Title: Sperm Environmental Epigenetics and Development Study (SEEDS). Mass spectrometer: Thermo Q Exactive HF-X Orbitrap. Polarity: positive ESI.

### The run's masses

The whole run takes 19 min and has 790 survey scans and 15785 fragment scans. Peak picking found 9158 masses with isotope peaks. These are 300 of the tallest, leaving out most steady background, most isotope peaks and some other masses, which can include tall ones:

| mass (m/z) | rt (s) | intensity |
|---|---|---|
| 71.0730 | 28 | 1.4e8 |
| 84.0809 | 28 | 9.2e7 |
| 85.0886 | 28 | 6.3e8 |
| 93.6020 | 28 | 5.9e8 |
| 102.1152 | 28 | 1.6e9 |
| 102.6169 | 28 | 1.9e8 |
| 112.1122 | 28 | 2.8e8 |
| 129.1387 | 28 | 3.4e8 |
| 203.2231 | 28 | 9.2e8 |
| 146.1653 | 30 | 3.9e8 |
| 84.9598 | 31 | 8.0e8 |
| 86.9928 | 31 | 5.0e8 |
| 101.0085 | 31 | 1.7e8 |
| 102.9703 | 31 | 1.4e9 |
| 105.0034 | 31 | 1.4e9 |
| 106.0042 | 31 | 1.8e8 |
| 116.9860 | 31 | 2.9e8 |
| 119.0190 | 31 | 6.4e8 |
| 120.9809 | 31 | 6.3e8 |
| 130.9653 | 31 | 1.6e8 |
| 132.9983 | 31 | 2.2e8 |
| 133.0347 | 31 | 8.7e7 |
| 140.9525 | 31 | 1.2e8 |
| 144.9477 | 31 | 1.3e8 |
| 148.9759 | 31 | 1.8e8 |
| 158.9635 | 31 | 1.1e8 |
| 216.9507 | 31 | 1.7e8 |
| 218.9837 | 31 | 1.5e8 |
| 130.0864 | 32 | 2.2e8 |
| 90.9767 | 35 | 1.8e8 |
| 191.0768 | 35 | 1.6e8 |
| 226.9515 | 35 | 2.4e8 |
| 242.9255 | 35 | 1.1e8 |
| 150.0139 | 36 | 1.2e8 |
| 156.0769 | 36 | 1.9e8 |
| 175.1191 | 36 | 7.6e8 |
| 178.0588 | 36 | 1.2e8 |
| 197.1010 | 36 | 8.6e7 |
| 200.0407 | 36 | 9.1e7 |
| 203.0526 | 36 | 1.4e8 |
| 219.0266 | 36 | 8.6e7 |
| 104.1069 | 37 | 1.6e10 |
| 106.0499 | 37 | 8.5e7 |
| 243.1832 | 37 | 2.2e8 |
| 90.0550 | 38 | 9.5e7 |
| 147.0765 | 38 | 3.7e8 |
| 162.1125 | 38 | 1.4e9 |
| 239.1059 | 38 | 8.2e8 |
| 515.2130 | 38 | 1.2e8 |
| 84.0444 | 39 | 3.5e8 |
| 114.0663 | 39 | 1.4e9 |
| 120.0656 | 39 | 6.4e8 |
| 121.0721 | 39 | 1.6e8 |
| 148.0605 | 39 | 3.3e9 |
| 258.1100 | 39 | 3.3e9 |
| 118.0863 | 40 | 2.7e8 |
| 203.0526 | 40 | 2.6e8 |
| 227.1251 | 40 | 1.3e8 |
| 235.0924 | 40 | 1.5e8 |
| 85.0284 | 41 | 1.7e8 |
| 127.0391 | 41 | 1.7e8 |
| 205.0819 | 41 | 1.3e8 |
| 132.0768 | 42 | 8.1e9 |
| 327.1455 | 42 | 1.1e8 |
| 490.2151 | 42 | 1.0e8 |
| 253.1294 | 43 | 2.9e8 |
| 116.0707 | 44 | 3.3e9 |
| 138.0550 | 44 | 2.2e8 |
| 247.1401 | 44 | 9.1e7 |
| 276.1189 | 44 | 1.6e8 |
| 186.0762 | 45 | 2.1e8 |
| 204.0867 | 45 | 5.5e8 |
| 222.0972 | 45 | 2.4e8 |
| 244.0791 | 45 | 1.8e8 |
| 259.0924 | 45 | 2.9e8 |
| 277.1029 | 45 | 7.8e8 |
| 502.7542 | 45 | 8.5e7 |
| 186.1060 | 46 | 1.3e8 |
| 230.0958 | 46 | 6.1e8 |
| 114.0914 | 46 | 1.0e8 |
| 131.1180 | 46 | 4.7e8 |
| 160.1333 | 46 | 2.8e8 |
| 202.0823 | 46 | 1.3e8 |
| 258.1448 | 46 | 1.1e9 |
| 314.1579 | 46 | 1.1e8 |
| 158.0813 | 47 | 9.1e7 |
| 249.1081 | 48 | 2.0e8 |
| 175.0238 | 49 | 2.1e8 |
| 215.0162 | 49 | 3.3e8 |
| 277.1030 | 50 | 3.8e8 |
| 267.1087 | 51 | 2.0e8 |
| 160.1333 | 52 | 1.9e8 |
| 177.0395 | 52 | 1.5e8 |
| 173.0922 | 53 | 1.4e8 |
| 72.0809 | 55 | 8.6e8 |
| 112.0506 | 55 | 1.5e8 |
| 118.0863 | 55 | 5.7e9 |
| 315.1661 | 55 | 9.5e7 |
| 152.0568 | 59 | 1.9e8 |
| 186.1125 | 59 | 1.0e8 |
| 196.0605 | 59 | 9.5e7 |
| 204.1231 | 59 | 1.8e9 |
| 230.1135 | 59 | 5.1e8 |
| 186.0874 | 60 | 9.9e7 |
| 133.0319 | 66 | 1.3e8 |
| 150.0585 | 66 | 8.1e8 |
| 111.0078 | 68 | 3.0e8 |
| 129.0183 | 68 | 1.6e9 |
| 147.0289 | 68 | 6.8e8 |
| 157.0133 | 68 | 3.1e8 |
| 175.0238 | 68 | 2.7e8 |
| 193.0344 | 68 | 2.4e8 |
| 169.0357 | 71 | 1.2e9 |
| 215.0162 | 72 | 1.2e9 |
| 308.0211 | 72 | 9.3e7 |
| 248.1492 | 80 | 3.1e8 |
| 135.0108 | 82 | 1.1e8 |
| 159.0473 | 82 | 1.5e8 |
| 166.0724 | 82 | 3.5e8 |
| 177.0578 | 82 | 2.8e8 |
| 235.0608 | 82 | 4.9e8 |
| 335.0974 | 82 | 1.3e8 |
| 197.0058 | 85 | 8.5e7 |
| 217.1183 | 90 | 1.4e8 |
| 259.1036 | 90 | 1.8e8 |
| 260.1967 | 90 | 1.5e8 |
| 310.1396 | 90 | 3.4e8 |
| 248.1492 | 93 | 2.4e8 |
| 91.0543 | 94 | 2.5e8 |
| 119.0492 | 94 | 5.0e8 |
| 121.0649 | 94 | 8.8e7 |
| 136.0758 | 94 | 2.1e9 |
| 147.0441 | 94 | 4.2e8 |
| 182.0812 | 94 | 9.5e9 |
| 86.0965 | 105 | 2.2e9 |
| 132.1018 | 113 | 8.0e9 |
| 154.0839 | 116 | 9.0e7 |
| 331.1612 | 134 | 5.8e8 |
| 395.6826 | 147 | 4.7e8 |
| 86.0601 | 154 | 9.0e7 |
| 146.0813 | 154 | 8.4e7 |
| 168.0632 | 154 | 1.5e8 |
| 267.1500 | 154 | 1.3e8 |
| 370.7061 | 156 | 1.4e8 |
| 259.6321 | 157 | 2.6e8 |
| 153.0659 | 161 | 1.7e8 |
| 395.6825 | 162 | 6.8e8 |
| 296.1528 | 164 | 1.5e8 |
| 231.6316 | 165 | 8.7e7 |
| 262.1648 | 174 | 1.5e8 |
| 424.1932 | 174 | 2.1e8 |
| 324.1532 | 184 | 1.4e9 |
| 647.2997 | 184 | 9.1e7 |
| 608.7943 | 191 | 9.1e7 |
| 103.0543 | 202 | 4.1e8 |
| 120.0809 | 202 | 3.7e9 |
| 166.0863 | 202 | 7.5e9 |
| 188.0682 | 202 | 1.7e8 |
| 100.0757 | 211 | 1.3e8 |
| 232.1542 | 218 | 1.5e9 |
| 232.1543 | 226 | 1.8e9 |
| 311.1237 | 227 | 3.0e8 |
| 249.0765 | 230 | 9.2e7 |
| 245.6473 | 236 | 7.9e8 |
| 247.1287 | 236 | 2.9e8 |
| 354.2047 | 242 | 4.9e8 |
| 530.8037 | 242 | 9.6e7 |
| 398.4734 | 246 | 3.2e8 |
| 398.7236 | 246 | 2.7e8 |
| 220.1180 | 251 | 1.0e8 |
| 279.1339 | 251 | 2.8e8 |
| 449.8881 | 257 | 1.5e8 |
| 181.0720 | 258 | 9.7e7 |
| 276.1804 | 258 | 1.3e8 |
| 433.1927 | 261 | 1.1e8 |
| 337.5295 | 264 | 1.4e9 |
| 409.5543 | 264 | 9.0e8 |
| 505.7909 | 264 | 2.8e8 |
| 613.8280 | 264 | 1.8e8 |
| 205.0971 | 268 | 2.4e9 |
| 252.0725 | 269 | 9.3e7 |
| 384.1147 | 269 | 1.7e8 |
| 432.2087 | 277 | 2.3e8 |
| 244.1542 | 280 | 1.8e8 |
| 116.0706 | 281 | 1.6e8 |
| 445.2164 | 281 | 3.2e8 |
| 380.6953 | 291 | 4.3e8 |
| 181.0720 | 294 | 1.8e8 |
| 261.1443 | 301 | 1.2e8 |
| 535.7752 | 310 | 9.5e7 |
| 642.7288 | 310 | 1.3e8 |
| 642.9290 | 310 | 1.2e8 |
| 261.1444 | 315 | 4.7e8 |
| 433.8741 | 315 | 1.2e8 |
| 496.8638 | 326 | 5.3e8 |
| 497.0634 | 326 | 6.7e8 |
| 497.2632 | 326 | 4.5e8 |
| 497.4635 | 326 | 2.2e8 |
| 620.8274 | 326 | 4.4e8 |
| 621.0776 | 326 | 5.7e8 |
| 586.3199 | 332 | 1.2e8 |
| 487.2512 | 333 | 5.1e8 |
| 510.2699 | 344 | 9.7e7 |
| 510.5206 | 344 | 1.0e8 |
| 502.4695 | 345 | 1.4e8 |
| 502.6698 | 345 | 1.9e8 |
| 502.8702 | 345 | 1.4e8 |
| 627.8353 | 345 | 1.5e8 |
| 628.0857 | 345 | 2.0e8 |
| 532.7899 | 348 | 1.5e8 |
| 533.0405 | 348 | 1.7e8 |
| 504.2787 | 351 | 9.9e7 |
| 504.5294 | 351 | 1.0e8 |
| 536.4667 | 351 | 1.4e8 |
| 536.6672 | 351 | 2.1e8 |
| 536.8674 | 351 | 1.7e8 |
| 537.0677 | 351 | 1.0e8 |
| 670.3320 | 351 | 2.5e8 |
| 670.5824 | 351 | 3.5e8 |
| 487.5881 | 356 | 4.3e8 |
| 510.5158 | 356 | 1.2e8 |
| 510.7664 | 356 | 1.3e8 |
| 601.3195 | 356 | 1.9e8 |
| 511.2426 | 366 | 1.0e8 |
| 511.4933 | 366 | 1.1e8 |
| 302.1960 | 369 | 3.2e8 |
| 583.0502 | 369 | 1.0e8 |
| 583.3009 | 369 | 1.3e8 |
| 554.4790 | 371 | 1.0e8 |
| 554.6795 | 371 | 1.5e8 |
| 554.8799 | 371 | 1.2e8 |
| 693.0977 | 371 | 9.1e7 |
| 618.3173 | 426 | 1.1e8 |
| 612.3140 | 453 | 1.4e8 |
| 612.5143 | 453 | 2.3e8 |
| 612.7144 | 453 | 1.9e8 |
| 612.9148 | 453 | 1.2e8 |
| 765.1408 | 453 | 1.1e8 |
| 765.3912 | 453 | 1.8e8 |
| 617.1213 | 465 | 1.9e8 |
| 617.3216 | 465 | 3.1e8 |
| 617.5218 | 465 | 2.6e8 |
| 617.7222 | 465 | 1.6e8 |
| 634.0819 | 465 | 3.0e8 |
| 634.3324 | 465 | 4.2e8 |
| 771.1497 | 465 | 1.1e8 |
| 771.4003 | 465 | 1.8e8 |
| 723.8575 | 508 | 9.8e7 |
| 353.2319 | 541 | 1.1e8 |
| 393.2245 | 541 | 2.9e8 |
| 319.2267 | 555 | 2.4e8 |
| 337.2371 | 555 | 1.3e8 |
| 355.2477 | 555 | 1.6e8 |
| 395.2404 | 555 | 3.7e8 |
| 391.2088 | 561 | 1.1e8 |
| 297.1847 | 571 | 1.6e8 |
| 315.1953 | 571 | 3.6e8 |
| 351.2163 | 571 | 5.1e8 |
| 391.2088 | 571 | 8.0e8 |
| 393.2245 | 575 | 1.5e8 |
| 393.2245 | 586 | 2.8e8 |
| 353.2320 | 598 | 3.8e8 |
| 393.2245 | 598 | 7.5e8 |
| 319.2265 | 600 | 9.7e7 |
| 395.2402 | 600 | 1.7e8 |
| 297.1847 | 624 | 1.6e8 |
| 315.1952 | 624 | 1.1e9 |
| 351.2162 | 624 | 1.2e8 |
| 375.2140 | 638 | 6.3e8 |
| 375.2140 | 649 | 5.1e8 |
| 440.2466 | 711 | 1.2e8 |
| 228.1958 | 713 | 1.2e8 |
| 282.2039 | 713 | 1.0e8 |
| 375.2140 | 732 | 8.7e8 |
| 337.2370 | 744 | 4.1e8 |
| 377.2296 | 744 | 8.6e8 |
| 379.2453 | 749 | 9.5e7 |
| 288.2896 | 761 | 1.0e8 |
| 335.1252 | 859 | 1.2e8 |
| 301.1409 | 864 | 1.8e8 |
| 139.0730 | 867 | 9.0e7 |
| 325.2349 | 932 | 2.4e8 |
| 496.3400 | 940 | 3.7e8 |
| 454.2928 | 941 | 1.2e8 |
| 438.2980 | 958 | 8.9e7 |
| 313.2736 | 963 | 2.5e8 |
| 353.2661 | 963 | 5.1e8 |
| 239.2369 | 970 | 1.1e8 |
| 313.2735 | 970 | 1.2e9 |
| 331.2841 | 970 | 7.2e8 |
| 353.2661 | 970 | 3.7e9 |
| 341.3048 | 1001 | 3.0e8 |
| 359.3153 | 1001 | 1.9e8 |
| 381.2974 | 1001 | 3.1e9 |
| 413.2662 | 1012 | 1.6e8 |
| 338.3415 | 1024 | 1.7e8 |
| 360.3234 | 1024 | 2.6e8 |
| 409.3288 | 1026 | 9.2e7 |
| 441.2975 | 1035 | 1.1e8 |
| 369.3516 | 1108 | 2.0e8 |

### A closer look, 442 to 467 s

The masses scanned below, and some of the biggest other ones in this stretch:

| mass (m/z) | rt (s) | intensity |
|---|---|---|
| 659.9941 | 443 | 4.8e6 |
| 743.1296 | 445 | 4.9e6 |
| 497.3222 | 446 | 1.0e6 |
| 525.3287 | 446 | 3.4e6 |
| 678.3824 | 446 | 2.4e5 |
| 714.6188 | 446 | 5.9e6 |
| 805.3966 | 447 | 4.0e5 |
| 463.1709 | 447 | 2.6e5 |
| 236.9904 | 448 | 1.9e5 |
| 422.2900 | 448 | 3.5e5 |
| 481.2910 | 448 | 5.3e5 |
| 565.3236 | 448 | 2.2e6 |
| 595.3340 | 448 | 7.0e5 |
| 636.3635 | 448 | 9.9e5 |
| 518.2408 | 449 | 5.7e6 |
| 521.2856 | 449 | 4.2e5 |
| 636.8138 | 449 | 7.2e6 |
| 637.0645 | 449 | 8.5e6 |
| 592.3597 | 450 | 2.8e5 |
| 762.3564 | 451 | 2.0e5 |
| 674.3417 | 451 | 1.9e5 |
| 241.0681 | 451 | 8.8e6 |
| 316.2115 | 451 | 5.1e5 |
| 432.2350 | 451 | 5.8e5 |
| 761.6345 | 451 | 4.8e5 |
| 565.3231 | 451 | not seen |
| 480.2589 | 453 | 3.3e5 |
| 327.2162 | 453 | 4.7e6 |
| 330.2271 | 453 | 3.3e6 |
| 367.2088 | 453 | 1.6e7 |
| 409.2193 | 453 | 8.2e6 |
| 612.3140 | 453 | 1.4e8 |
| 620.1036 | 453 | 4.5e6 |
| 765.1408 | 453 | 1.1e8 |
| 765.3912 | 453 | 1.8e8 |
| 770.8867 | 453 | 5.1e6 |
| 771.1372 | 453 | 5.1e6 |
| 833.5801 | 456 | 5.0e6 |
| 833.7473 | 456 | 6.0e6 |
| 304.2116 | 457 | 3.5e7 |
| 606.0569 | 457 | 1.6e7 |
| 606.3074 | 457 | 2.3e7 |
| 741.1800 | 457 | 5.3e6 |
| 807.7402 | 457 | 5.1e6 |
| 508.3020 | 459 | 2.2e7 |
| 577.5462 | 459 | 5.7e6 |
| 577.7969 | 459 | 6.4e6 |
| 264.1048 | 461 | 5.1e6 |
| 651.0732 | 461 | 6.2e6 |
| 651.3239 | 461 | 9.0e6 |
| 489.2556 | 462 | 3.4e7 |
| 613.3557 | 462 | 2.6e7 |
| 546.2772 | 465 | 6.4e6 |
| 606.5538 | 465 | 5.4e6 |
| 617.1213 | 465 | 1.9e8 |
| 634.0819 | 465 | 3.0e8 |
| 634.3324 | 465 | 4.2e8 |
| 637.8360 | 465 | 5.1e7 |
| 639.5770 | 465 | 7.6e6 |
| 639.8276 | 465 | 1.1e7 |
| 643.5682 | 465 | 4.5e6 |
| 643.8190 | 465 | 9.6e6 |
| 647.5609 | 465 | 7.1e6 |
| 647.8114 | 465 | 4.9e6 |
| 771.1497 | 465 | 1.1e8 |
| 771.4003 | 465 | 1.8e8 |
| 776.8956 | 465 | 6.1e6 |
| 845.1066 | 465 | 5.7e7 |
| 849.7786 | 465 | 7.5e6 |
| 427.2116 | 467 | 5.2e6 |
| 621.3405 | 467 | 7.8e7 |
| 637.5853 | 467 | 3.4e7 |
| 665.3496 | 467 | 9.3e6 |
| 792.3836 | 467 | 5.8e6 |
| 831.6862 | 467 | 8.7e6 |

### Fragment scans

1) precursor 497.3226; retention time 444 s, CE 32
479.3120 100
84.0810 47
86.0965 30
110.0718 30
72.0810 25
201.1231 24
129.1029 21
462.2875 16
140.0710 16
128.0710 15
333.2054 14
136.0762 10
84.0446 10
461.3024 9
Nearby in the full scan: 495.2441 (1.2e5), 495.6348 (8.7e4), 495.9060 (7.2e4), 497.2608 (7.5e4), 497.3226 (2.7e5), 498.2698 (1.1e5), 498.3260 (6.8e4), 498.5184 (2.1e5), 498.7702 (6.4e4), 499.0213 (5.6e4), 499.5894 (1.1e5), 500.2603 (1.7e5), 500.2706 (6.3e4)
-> Tentative composition C26H45N2O7+. A better scan would help confirm this.
Assigned peaks:
  479.3120 = C26H43N2O6+ loss of H2O
  461.3024 = C26H41N2O5+ loss of 2 H2O
  333.2054 = C20H29O4+ loss of C6H16N2O3
  201.1231 = C9H17N2O3+
  140.0710 = C7H10NO2+
  136.0762 = C8H10NO+
  129.1029 = C6H13N2O+
  128.0710 = C6H10NO2+
  86.0965 = C5H12N+
  84.0810 = C5H10N+
  84.0446 = C4H6NO+
  72.0810 = C4H10N+

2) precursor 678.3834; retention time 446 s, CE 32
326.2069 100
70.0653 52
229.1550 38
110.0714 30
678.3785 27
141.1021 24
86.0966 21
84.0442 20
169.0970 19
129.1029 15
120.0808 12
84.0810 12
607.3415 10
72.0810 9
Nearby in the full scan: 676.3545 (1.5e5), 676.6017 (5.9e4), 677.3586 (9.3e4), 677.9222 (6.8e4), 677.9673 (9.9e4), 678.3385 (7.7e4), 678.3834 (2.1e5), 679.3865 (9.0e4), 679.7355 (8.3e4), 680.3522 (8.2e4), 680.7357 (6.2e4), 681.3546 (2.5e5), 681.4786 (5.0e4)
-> Low-mass fragments fit 169.0970 C8H13N2O2+, 141.1021 C7H13N2O+, 129.1029 C6H13N2O+, 120.0808 C8H10N+, 110.0714 C5H8N3+, 86.0966 C5H12N+, 84.0810 C5H10N+, 84.0442 C4H6NO+, 72.0810 C4H10N+, 70.0653 C4H8N+. The spectrum may be mixed.

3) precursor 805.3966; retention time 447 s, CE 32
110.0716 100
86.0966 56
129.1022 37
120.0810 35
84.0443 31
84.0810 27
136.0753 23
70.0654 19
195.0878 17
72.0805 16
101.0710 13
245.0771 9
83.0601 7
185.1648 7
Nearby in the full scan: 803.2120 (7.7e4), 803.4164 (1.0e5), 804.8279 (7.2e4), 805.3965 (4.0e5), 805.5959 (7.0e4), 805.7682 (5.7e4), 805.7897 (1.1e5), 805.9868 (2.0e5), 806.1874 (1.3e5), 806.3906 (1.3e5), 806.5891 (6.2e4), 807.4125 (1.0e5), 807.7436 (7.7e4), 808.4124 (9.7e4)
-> Low-mass fragments fit 129.1022 C6H13N2O+, 120.0810 C8H10N+, 110.0716 C5H8N3+, 101.0710 C4H9N2O+, 86.0966 C5H12N+, 84.0810 C5H10N+, 84.0443 C4H6NO+, 83.0601 C4H7N2+, 72.0805 C4H10N+, 70.0654 C4H8N+. The spectrum may be mixed.

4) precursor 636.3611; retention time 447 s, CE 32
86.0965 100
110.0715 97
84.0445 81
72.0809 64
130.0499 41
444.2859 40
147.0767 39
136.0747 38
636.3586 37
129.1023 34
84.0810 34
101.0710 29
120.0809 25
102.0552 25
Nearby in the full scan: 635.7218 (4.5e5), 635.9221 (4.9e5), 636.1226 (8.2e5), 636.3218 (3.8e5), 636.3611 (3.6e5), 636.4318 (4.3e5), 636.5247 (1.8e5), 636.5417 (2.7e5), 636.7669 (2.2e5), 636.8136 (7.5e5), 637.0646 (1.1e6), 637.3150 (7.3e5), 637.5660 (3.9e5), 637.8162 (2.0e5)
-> Tentative formulas, best first: C34H51N3NaO7+, score 0.61. The first would be C34H51N3O7 as [M+Na]+. Assuming C34H51N3NaO7+: assigned ions: 444.2859 C25H38N3O4+, 147.0767 C5H11N2O3+, 130.0499 C5H8NO3+, 129.1023 C6H13N2O+, 120.0809 C8H10N+, 110.0715 C5H8N3+, 102.0552 C4H8NO2+, 101.0710 C4H9N2O+, 86.0965 C5H12N+, 84.0810 C5H10N+, 84.0445 C4H6NO+, 72.0809 C4H10N+. The spectrum may be mixed.

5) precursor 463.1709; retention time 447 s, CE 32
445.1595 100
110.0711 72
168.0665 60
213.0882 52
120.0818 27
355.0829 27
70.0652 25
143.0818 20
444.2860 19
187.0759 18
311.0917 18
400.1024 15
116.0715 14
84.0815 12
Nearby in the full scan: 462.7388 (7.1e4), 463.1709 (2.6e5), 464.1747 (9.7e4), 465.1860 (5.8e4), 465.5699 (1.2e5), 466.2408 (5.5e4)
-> Neutral losses: H2O to 445.1595. Low-mass fragments fit 143.0818 C6H11N2O2+, 110.0711 C5H8N3+, 70.0652 C4H8N+.

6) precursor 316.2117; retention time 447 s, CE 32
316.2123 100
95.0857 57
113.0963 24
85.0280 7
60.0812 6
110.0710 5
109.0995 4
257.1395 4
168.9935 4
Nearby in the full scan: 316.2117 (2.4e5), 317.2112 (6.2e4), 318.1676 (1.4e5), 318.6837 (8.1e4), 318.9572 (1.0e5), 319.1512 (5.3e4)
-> Likely formula C16H29NO5 ([M+H]+, ion C16H30NO5+).
Assigned peaks:
  316.2123 = C16H30NO5+ precursor
  257.1395 = C13H21O5+ loss of C3H9N
  113.0963 = C7H13O+
  95.0857 = C7H11+
  85.0280 = C4H5O2+
  60.0812 = C3H10N+

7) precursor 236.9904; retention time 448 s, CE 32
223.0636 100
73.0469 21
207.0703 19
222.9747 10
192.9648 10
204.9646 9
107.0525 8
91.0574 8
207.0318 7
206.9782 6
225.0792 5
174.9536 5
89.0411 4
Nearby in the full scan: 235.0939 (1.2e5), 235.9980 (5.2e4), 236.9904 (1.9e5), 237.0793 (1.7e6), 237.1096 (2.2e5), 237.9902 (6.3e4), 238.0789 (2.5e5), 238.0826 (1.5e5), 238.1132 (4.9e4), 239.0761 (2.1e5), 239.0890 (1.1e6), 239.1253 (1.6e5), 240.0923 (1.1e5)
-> Reads as siloxane background ion. The spectrum may be mixed.

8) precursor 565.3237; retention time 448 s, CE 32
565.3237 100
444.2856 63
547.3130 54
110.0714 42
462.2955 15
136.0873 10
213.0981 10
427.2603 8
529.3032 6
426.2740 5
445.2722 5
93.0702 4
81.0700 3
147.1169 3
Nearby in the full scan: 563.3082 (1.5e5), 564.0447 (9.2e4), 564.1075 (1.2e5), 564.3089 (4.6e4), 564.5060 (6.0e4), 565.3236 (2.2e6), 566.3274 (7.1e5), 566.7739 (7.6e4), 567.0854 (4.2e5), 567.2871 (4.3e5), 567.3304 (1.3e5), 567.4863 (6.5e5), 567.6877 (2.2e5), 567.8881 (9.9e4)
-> Tentative composition C28H45N4O8+.
Assigned peaks:
  565.3237 = C28H45N4O8+ precursor
  547.3130 = C28H43N4O7+ loss of H2O
  529.3032 = C28H41N4O6+ loss of 2 H2O
  462.2955 = C25H40N3O5+ loss of C3H5NO3
  444.2856 = C25H38N3O4+ loss of C3H7NO4
  427.2603 = C25H35N2O4+ loss of C3H10N2O4
  426.2740 = C25H36N3O3+ loss of C3H9NO5
  213.0981 = C8H13N4O3+
  147.1169 = C11H15+
  136.0873 = C7H10N3+
  110.0714 = C5H8N3+
  93.0702 = C7H9+
  81.0700 = C6H9+

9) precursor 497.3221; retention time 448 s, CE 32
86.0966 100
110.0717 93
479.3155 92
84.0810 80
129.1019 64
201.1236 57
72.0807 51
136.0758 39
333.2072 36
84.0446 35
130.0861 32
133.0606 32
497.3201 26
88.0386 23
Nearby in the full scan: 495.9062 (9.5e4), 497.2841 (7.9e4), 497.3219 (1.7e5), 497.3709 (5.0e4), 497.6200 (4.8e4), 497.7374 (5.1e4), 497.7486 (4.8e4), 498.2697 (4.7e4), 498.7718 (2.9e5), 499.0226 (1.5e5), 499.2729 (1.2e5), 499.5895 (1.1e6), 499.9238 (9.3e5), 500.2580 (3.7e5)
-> Tentative composition C26H45N2O7+. A better scan would help confirm this. The spectrum may be mixed.
Assigned peaks:
  497.3201 = C26H45N2O7+ precursor
  333.2072 = C20H29O4+ loss of C6H16N2O3
  201.1236 = C9H17N2O3+
  136.0758 = C8H10NO+
  133.0606 = C4H9N2O3+
  130.0861 = C6H12NO2+
  129.1019 = C6H13N2O+
  88.0386 = C3H6NO2+
  86.0966 = C5H12N+
  84.0810 = C5H10N+
  84.0446 = C4H6NO+
  72.0807 = C4H10N+

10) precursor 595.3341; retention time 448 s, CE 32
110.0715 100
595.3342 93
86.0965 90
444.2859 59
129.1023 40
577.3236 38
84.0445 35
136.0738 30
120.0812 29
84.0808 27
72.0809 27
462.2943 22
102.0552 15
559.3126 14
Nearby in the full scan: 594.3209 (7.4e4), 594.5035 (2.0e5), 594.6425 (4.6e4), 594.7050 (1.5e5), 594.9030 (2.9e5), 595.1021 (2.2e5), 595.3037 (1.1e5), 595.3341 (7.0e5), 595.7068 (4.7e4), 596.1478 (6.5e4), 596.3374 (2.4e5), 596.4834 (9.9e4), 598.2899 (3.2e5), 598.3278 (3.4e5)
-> Tentative formulas, best first: C29H47N4O9+, score 0.78. The first would be C29H46N4O9 as [M+H]+. Assuming C29H47N4O9+: fragments: 577.3236 C29H45N4O8+, 559.3126 C29H43N4O7+, 444.2859 C25H38N3O4+, 129.1023 C6H13N2O+, 120.0812 C8H10N+, 110.0715 C5H8N3+, 102.0552 C4H8NO2+, 86.0965 C5H12N+, 84.0808 C5H10N+, 84.0445 C4H6NO+, 72.0809 C4H10N+. Neutral losses: H2O to 577.3236. The spectrum may be mixed.

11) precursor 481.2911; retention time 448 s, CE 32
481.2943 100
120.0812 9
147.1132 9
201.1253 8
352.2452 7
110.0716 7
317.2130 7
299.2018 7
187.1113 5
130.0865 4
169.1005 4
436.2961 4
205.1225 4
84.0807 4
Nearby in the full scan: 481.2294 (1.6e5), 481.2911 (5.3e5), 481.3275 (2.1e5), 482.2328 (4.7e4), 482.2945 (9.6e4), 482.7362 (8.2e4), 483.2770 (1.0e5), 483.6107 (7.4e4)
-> Low-mass fragments fit 147.1132 C6H15N2O2+, 130.0865 C6H12NO2+, 120.0812 C8H10N+, 110.0716 C5H8N3+, 84.0807 C5H10N+.

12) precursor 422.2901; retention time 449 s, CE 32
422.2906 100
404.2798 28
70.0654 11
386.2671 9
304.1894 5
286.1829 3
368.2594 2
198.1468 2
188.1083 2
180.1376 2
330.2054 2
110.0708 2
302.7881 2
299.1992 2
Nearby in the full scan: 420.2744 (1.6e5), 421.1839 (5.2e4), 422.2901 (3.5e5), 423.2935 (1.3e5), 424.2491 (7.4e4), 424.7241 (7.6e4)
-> Tentative composition C24H40NO5+. A better scan would help confirm this.
Assigned peaks:
  422.2906 = C24H40NO5+ precursor
  404.2798 = C24H38NO4+ loss of H2O
  368.2594 = C24H34NO2+ loss of 3 H2O
  180.1376 = C11H18NO+
  70.0654 = C4H8N+

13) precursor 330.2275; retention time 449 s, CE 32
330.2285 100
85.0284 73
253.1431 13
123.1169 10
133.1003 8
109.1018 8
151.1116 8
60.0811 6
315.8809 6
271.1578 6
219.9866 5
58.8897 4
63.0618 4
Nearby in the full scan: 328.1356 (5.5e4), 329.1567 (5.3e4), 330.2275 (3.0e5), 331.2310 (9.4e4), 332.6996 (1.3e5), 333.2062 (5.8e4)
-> CAR 10:1;O, C17H31NO5, [M+H]+; acylcarnitine by its class-specific fragments.
Assigned peaks:
  330.2285 = C17H32NO5+ precursor
  253.1431 = C14H21O4+
  151.1116 = C10H15O+ loss of C7H17NO4
  133.1003 = C10H13+
  123.1169 = C9H15+
  109.1018 = C8H13+
  85.0284 = C4H5O2+
  60.0811 = C3H10N+

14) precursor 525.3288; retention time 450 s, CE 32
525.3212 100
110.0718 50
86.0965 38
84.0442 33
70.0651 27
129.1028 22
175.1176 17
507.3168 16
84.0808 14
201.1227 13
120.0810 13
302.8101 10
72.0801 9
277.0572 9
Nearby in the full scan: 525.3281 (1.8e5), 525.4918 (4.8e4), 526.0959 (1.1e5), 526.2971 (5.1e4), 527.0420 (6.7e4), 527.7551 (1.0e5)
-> Tentative formulas, best first: C26H45N4O7+, score 0.24. Low-mass fragments fit 129.1028 C6H13N2O+, 120.0810 C8H10N+, 110.0718 C5H8N3+, 86.0965 C5H12N+, 84.0808 C5H10N+, 84.0442 C4H6NO+, 70.0651 C4H8N+.

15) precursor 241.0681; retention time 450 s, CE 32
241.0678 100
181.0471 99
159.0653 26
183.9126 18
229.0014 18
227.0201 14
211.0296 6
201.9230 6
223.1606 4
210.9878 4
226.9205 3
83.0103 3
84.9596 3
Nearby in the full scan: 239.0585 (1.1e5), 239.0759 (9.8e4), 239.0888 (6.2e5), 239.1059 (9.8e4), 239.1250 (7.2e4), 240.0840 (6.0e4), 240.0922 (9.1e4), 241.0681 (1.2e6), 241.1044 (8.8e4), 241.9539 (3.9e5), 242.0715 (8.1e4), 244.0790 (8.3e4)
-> Likely triacetin, CC(=O)OCC(COC(C)=O)OC(C)=O (C9H14O6, [M+Na]+).
Ranked candidates for C9H14O6 [M+Na]+:
  triacetin, CC(=O)OCC(COC(C)=O)OC(C)=O (71%)
  1,1-diacetyloxypropan-2-yl acetate, CC(=O)OC(C)C(OC(C)=O)OC(C)=O (8%)
  something else (21%)
Assigned peaks:
  241.0678 = C9H14NaO6+ precursor
  181.0471 = C7H10NaO4+ loss of C2H4O2
  159.0653 = C7H11O4+ loss of C2H3NaO2

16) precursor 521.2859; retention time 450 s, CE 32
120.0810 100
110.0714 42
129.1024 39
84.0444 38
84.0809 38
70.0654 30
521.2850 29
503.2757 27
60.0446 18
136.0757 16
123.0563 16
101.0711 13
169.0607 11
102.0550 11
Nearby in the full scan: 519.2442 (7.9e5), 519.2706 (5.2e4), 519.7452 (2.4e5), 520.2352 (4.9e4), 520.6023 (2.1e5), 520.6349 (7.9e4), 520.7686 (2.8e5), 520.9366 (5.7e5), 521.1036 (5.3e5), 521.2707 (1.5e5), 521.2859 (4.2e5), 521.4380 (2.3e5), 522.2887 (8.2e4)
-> Tentative composition C27H41N2O8+. This ion alone may not settle the call. The spectrum may be mixed.
Assigned peaks:
  521.2850 = C27H41N2O8+ precursor
  503.2757 = C27H39N2O7+ loss of H2O
  169.0607 = C7H9N2O3+
  136.0757 = C8H10NO+
  129.1024 = C6H13N2O+
  123.0563 = C6H7N2O+
  120.0810 = C8H10N+
  102.0550 = C4H8NO2+
  101.0711 = C4H9N2O+
  84.0809 = C5H10N+
  84.0444 = C4H6NO+
  70.0654 = C4H8N+
  60.0446 = C2H6NO+

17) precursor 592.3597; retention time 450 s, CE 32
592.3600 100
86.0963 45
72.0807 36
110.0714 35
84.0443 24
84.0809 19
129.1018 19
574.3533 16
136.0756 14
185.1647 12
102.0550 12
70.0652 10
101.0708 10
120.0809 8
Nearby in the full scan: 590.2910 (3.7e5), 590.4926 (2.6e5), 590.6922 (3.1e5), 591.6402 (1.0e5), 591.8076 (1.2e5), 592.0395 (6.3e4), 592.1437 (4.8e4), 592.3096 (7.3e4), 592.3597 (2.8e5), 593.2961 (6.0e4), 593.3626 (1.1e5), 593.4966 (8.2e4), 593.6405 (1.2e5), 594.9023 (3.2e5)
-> Tentative formulas, best first: C31H50N3O8+, score 0.83. Assuming C31H50N3O8+: fragments: 185.1647 C10H21N2O+, 136.0756 C8H10NO+, 129.1018 C6H13N2O+, 120.0809 C8H10N+, 110.0714 C5H8N3+, 102.0550 C4H8NO2+, 101.0708 C4H9N2O+, 86.0963 C5H12N+, 84.0809 C5H10N+, 84.0443 C4H6NO+, 72.0807 C4H10N+, 70.0652 C4H8N+. The spectrum may be mixed.

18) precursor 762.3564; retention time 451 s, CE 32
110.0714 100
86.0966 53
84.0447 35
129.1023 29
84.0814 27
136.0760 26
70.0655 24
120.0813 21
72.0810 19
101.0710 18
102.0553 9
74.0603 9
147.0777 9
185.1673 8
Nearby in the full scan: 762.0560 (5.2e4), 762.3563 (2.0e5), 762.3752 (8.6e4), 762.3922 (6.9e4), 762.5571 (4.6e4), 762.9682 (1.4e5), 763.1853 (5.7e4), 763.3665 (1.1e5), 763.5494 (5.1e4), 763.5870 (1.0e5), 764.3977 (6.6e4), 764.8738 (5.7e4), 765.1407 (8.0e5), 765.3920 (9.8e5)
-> Low-mass fragments fit 136.0760 C8H10NO+, 129.1023 C6H13N2O+, 120.0813 C8H10N+, 110.0714 C5H8N3+, 102.0553 C4H8NO2+, 101.0710 C4H9N2O+, 86.0966 C5H12N+, 84.0814 C5H10N+, 84.0447 C4H6NO+, 74.0603 C3H8NO+, 72.0810 C4H10N+, 70.0655 C4H8N+. The spectrum may be mixed.

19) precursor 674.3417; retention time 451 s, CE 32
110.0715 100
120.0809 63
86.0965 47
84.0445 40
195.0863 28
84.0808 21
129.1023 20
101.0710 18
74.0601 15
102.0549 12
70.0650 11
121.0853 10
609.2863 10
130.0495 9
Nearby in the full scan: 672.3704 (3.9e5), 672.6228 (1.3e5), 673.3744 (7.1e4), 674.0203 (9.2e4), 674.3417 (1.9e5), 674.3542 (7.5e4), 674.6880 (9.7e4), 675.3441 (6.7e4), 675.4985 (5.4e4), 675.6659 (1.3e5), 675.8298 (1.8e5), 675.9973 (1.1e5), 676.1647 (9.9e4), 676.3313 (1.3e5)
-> Tentative formulas, best first: C36H49N3NaO8+, score 0.34. Low-mass fragments fit 130.0495 C5H8NO3+, 129.1023 C6H13N2O+, 120.0809 C8H10N+, 110.0715 C5H8N3+, 102.0549 C4H8NO2+, 101.0710 C4H9N2O+, 86.0965 C5H12N+, 84.0808 C5H10N+, 84.0445 C4H6NO+, 74.0601 C3H8NO+, 70.0650 C4H8N+. The spectrum may be mixed.

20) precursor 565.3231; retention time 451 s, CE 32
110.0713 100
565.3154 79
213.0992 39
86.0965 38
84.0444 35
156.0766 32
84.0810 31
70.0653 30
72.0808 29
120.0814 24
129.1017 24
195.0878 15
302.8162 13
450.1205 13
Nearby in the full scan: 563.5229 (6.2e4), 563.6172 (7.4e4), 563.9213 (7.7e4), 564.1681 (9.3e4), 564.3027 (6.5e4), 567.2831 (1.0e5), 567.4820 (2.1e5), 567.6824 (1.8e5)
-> Tentative formulas, best first: C28H45N4O8+, score 0.19. Low-mass fragments fit 156.0766 C6H10N3O2+, 120.0814 C8H10N+, 110.0713 C5H8N3+, 86.0965 C5H12N+, 84.0810 C5H10N+, 84.0444 C4H6NO+, 72.0808 C4H10N+, 70.0653 C4H8N+.

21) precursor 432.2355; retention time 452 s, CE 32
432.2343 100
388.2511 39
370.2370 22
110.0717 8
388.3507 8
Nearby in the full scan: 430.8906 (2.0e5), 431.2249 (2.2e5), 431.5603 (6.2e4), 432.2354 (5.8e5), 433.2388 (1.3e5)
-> Tentative composition C22H35NNaO6+.

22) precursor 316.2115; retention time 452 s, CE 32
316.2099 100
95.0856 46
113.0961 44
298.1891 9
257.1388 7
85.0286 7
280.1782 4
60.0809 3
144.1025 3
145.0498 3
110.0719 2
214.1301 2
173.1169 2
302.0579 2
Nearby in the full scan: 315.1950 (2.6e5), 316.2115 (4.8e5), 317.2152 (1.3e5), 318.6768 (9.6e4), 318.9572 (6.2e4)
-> Tentative formulas, best first: C16H30NO5+, score 0.87. The first would be C16H29NO5 as [M+H]+. Assuming C16H30NO5+: assigned ions: 257.1388 C13H21O5+, 173.1169 C9H17O3+, 145.0498 C6H9O4+, 144.1025 C7H14NO2+, 113.0961 C7H13O+, 95.0856 C7H11+, 85.0286 C4H5O2+, 60.0809 C3H10N+. Neutral losses: C3H9N to 257.1388.

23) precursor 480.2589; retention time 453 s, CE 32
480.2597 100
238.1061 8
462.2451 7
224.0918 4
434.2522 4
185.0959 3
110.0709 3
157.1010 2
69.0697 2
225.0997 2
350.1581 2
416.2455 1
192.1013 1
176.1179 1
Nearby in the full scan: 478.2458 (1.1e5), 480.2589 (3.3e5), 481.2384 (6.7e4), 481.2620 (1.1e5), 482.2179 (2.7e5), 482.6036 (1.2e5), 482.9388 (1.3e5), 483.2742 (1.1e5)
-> The ion is C25H38NO8+.

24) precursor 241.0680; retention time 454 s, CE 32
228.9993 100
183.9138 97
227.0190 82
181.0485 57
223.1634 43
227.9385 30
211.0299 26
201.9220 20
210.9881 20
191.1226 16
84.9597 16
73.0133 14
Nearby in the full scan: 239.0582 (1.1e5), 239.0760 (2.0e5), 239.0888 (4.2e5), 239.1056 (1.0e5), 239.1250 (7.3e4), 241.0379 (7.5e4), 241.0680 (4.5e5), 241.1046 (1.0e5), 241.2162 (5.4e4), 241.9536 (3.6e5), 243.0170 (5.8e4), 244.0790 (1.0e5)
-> The ion is C9H14NaO6+. Much of the strong signal is not assigned to this ion.

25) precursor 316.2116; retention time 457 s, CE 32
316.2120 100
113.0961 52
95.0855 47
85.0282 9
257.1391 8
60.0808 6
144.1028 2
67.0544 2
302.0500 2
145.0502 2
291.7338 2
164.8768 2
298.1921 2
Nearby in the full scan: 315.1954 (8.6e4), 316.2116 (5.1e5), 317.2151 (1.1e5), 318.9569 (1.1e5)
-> Likely formula C16H29NO5 ([M+H]+, ion C16H30NO5+).
Assigned peaks:
  316.2120 = C16H30NO5+ precursor
  257.1391 = C13H21O5+ loss of C3H9N
  145.0502 = C6H9O4+ loss of C10H21NO
  144.1028 = C7H14NO2+ loss of C9H16O3
  113.0961 = C7H13O+
  95.0855 = C7H11+
  85.0282 = C4H5O2+
  67.0544 = C5H7+
  60.0808 = C3H10N+

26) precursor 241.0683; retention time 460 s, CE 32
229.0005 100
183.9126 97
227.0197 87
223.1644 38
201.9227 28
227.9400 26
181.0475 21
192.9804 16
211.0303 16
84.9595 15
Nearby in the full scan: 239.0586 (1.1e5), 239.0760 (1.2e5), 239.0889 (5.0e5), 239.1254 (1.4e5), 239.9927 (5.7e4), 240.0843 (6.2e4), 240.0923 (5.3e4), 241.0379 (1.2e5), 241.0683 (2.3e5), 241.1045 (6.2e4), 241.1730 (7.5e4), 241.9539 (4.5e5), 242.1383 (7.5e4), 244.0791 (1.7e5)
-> The ion is C9H14NaO6+. Much of the strong signal is not assigned to this ion. The spectrum may be mixed.

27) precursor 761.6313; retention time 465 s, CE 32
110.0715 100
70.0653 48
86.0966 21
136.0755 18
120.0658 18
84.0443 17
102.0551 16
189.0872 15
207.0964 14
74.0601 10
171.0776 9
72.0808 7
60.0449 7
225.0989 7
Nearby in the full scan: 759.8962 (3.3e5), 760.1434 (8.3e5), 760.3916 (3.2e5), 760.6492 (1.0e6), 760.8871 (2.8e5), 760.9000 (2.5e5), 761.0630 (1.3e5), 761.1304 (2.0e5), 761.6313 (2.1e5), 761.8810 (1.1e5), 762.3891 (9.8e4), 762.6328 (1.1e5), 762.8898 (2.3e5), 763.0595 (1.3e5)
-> Low-mass fragments fit 136.0755 C8H10NO+, 120.0658 C4H10NO3+, 110.0715 C5H8N3+, 102.0551 C4H8NO2+, 86.0966 C5H12N+, 84.0443 C4H6NO+, 74.0601 C3H8NO+, 72.0808 C4H10N+, 70.0653 C4H8N+, 60.0449 C2H6NO+. The spectrum may be mixed.

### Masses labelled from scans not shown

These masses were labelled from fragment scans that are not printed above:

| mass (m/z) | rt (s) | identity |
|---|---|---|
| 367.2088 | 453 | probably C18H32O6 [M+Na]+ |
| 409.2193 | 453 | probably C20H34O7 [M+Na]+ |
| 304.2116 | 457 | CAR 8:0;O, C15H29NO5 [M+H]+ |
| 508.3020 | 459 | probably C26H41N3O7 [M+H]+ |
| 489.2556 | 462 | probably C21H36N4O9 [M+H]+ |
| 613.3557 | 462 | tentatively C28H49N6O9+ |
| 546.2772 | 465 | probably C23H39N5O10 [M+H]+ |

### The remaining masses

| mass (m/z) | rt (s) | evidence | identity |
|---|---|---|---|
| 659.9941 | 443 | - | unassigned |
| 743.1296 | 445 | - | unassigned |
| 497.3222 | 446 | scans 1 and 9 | tentatively C26H45N2O7+ |
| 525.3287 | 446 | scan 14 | unassigned |
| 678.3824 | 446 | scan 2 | unassigned |
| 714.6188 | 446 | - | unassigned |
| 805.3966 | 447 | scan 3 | unassigned |
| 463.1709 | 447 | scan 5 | unassigned |
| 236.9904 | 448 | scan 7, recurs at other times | probably a siloxane background ion (perhaps background, or a peak's tail) |
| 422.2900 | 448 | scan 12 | tentatively C24H40NO5+ |
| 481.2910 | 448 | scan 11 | unassigned |
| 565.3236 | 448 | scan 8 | tentatively C28H45N4O8+ |
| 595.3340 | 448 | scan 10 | unassigned |
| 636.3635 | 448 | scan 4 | unassigned |
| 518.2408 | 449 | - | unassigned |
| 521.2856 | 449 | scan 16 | tentatively C27H41N2O8+ (the spectrum may be mixed) |
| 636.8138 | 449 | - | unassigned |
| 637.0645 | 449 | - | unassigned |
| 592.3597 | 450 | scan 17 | unassigned |
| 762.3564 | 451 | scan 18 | unassigned |
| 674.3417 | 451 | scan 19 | unassigned |
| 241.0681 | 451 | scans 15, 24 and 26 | likely triacetin, C9H14O6 [M+Na]+ |
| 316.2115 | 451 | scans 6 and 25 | probably C16H29NO5 [M+H]+ |
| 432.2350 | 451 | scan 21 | tentatively C22H35NNaO6+ |
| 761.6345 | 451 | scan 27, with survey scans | probably an isotope peak of 761.1340 |
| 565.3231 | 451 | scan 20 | unassigned |
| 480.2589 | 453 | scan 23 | probably C25H38NO8+ |
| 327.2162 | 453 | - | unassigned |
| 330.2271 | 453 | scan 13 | CAR 10:1;O, C17H31NO5 [M+H]+ |
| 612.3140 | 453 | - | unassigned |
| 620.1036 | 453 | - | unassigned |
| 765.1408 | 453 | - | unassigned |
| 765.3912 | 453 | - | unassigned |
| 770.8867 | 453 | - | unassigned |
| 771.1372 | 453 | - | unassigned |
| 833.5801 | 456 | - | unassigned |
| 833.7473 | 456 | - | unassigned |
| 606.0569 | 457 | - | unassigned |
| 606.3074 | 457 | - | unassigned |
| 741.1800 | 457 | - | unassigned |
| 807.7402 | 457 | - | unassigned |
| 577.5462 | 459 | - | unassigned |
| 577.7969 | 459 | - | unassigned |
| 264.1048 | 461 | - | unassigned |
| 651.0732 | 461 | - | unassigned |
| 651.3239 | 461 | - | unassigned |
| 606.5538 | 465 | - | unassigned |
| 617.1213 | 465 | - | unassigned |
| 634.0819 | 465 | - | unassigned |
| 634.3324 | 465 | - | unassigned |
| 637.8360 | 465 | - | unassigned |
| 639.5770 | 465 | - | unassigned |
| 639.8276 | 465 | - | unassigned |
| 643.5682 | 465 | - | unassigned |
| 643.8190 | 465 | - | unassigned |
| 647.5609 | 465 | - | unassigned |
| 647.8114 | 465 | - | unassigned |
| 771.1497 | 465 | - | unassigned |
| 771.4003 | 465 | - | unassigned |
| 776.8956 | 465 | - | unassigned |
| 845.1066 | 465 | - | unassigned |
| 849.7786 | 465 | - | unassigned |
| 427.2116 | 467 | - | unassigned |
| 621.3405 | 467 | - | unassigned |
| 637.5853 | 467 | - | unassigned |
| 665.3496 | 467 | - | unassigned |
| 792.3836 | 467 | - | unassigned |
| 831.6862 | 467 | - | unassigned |